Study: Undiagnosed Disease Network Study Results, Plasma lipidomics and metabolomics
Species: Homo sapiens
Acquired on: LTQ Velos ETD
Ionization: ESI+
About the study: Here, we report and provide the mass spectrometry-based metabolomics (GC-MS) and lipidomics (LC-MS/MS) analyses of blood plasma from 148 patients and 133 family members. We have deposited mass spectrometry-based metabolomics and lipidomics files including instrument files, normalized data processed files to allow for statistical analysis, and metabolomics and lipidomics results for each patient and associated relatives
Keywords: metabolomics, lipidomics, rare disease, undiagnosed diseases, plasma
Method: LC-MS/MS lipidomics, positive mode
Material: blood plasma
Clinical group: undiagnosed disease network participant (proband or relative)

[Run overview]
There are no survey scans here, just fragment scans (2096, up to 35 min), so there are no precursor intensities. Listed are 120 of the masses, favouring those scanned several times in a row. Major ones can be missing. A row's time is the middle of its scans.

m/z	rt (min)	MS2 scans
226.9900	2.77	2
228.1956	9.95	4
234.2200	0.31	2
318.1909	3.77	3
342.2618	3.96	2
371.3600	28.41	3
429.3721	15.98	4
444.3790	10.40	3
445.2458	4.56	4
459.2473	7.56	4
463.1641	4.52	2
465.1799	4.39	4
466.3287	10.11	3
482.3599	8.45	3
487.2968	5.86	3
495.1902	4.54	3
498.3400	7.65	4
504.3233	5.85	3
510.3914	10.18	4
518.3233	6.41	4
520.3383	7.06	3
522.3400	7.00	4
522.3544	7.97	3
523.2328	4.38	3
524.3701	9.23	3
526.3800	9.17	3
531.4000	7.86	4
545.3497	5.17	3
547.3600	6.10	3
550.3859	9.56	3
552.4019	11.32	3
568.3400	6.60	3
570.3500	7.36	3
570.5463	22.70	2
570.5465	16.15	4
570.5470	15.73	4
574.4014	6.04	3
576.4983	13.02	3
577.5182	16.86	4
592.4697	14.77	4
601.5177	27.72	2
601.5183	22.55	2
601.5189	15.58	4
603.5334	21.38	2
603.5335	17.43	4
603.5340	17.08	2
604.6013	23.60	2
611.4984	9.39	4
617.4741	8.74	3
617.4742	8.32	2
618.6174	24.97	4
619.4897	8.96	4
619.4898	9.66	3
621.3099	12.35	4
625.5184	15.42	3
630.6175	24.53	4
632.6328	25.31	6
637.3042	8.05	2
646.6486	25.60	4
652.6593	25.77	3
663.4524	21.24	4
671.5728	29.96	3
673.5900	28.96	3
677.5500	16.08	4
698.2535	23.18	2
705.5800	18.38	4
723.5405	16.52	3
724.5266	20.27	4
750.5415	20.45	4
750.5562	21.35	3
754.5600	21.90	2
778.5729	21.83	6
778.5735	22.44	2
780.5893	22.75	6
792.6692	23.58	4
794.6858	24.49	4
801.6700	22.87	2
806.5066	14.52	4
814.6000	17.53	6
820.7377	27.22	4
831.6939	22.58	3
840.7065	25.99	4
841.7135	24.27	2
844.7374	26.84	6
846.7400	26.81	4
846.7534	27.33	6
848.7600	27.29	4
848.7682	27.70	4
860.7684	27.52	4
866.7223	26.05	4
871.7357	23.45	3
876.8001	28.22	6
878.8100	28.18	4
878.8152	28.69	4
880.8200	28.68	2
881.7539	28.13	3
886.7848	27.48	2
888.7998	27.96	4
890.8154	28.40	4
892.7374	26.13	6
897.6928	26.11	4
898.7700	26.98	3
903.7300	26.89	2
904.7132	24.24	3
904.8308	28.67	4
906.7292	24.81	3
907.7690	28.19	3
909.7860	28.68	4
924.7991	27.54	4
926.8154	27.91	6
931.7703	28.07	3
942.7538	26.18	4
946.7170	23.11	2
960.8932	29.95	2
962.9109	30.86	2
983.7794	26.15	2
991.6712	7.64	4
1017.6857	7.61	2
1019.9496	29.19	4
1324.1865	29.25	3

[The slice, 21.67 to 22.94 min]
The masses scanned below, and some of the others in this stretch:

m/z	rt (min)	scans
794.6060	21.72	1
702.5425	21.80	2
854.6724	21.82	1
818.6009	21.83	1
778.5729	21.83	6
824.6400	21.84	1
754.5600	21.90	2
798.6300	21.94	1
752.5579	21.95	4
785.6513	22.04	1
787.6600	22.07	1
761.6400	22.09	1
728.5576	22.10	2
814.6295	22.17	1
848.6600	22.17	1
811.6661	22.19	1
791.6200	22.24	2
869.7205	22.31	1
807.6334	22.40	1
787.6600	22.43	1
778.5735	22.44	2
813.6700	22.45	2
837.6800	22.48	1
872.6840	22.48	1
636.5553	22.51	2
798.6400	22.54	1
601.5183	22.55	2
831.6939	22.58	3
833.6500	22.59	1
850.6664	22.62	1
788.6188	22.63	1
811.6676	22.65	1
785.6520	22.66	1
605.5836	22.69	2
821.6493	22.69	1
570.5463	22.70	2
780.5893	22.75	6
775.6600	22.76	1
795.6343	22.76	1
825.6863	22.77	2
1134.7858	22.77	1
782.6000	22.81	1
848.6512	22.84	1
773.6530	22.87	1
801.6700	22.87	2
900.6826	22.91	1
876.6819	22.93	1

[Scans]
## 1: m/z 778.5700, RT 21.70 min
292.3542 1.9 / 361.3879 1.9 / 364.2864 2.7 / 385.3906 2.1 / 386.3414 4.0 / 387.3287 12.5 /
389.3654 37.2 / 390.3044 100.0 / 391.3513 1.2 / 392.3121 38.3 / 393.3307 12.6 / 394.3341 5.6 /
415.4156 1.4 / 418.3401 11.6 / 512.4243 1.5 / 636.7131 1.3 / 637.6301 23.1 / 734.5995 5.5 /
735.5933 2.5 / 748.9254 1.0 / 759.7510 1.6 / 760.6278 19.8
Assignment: Ion formula probably C45H81NO7P+. A better scan would help confirm this.
Peak formulas, by exact mass:
  386.3414 C26H44NO+
  389.3654 C26H47NO+•

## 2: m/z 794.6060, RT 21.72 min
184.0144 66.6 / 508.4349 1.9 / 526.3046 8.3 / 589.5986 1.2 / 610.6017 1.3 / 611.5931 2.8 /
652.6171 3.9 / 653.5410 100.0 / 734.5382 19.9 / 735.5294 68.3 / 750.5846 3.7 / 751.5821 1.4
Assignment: Ion formula probably C46H85NO7P+. A better scan would help confirm this.

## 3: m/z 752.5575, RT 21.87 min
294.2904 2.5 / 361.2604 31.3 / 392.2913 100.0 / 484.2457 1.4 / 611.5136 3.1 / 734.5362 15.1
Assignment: Composition C43H79NO7P+; not identified further. Class: Glycerophospholipids.
Peak formulas, by exact mass:
  361.2604 C22H35NO3+•
  392.2913 C20H43NO4P+

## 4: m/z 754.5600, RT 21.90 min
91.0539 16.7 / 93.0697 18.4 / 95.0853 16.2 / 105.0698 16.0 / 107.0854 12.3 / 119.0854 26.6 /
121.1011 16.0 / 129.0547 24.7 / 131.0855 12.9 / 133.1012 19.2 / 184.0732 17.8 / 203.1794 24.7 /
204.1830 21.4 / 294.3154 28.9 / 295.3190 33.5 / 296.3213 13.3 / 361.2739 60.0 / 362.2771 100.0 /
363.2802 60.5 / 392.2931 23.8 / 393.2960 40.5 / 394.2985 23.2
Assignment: Fragments with one fitting formula: 133.1012 C10H13+, 131.0855 C10H11+, 129.0547 C6H9O3+, 121.1011 C9H13+, 119.0854 C9H11+, 107.0854 C8H11+, 105.0698 C8H9+, 95.0853 C7H11+, 93.0697 C7H9+, 91.0539 C7H7+.

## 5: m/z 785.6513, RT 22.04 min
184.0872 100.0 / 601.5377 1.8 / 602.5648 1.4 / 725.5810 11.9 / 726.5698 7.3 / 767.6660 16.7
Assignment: C45H90N2O6P+; most likely C45H89N2O6P as [M+H]+. No structure assigned. Class: Sphingolipids. A better scan would help confirm this.
Peak formulas, by exact mass:
  184.0872 C13H12O+•

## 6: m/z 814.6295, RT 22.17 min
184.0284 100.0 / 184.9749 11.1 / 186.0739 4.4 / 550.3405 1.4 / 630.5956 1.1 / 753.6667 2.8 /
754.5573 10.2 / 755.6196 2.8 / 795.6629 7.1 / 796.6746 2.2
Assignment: Ion formula probably C46H89NO8P+. A better scan would help confirm this.
Peak formulas, by exact mass:
  184.0284 C8H9O3P+•

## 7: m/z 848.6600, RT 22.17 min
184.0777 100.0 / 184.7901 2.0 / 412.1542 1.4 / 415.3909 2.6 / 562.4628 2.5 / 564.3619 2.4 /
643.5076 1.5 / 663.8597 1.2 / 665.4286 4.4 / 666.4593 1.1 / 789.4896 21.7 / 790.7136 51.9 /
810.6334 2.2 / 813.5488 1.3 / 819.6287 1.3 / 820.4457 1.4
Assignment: Ion formula probably C47H92N3NaO6P+. Another ion of the same compound would help confirm this.

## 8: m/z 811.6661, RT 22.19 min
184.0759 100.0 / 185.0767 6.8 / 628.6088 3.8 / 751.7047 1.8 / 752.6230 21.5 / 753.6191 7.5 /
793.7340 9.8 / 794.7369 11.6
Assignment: Likely the lipid SM 42:3;O2 (C47H91N2O6P, [M+H]+). A better scan would help confirm this.
Peak formulas, by exact mass:
  184.0759 C12H10NO+

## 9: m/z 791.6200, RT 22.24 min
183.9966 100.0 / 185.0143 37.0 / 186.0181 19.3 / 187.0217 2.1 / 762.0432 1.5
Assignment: Ion formula probably C47H84NO8+. The selected precursor is its M+1 isotope peak.

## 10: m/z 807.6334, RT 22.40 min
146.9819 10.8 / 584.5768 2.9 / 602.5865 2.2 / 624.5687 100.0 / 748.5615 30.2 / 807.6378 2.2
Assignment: A weak lead: SM 40:2;O2, C45H89N2O6P, [M+Na]+.
Peak formulas, by exact mass:
  146.9819 C2H5NaO4P+
  624.5687 C40H75NNaO2+ (loss of C5H14NO4P)
  748.5615 C42H80NNaO6P+ (loss of C3H9N)
  807.6378 C45H89N2NaO6P+ (precursor)

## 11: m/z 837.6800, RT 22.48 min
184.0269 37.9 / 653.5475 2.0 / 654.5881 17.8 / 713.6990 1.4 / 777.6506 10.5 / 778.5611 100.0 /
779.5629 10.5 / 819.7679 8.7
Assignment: Ion formula probably C49H94N2O6P+. A better scan would help confirm this. Some main peaks are unassigned, so the spectrum may be mixed.

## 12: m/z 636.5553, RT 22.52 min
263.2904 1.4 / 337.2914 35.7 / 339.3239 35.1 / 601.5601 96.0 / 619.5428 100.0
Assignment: Ion formula probably C39H74NO5+. A better scan would help confirm this. Some main peaks are unassigned, so the spectrum may be mixed.

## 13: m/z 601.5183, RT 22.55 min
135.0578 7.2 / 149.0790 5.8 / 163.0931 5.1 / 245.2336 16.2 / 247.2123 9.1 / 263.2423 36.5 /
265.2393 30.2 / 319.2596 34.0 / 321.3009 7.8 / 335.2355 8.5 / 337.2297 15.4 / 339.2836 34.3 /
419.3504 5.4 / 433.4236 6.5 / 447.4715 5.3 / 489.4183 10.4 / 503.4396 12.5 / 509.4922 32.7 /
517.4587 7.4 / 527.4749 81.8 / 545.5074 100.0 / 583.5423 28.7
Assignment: Ion formula probably C39H69O4+. Some main peaks are unassigned, so the spectrum may be mixed.

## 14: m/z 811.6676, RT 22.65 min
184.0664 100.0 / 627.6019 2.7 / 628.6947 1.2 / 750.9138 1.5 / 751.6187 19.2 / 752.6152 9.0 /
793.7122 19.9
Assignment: Composition C47H92N2O6P+; not identified further. A better scan would help confirm this.

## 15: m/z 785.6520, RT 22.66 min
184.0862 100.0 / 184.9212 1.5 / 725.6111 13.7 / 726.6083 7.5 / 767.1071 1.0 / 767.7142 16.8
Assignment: C45H90N2O6P+; most likely C45H89N2O6P as [M+H]+. No structure assigned. A better scan would help confirm this.

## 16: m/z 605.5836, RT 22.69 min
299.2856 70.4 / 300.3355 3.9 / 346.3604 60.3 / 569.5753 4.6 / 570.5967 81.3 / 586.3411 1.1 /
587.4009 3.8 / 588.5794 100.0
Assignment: Likely inorganic or metal-containing ion. A better scan would help confirm this.

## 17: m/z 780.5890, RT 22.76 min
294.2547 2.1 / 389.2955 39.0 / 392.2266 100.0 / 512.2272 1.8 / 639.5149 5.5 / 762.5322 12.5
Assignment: Ion formula probably C45H83NO7P+.

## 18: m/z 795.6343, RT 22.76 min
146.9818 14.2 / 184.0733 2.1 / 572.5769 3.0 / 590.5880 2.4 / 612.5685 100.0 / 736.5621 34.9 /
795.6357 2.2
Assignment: C44H89N2NaO6P+; most likely C44H89N2O6P as [M+Na]+. No structure assigned. Class: Sphingolipids.
Peak formulas, by exact mass:
  146.9818 C2H5NaO4P+
  612.5685 C39H75NNaO2+ (loss of C5H14NO4P)
  736.5621 C41H80NNaO6P+ (loss of C3H9N)
  795.6357 C44H89N2NaO6P+ (precursor)

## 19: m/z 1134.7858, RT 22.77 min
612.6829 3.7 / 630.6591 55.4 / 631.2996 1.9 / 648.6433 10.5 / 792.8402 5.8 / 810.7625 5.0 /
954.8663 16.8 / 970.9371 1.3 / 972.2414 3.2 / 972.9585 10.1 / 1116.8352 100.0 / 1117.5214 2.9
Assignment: Composition C60H112NO18+; not identified further. A better scan would help confirm this. Some main peaks are unassigned, so the spectrum may be mixed.

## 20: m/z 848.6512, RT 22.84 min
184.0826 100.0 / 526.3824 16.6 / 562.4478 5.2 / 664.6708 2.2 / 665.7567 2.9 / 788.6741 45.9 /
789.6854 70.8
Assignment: Ion formula probably C50H91NO7P+. A better scan would help confirm this.

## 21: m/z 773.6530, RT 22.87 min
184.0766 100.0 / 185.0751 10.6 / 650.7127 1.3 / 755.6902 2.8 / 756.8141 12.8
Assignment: Lipid SM 39:1;O2 (C44H89N2O6P, [M+H]+); chains and positions are not fixed.
Peak formulas, by exact mass:
  184.0766 C12H10NO+

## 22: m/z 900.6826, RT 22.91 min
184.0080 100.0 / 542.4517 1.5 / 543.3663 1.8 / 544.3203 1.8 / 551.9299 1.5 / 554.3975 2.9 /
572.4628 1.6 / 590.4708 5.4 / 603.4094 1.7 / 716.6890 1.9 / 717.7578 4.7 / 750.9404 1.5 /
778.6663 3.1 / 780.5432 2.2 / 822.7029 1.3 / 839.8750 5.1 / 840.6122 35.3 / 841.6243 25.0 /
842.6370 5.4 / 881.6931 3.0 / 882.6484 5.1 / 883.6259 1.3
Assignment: Ion formula probably C54H95NO7P+. A better scan would help confirm this.
Peak formulas, by exact mass:
  590.4708 C36H65NO3P+

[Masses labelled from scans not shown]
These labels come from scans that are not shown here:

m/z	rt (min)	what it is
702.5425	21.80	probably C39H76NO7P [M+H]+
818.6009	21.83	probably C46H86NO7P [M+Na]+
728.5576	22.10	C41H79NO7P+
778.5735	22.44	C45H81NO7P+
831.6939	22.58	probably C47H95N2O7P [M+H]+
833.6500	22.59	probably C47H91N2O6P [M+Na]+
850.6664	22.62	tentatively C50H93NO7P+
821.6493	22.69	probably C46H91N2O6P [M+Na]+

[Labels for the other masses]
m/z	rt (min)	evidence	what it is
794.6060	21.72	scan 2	tentatively C46H85NO7P+
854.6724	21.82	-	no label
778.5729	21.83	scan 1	tentatively C45H81NO7P+
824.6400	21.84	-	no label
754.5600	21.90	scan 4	no label
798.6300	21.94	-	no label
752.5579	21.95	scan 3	C43H79NO7P+
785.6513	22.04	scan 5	probably C45H89N2O6P [M+H]+
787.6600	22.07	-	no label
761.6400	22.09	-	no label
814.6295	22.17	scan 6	tentatively C46H89NO8P+
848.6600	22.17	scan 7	tentatively C47H92N3NaO6P+
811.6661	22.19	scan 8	likely SM 42:3;O2, C47H91N2O6P [M+H]+
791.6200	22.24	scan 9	perhaps an isotope peak of C47H84NO8+
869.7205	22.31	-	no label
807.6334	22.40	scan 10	tentatively SM 40:2;O2, C45H89N2O6P [M+Na]+
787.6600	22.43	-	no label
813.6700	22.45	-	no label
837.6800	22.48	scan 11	tentatively C49H94N2O6P+ (the spectrum may be mixed)
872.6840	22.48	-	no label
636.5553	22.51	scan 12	tentatively C39H74NO5+ (the spectrum may be mixed)
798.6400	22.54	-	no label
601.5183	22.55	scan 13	tentatively C39H69O4+ (the spectrum may be mixed)
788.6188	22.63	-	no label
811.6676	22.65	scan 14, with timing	probably [M+H]+ of the molecule that gives 833.6500 (C47H91N2O6P)
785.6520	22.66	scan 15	probably C45H89N2O6P [M+H]+
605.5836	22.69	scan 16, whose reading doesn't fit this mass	no label
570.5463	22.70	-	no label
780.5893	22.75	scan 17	tentatively C45H83NO7P+
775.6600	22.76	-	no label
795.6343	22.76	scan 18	probably C44H89N2O6P [M+Na]+
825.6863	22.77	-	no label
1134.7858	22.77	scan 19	probably C60H112NO18+ (the spectrum may be mixed)
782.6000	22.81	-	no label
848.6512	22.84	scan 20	tentatively C50H91NO7P+
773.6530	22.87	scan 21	SM 39:1;O2, C44H89N2O6P [M+H]+
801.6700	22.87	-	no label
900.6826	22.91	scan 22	tentatively C54H95NO7P+
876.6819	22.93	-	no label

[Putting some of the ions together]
- At 22.59 min, 2 masses probably come from one molecule, C47H91N2O6P: 833.6500 [M+Na]+ and 811.6676 [M+H]+.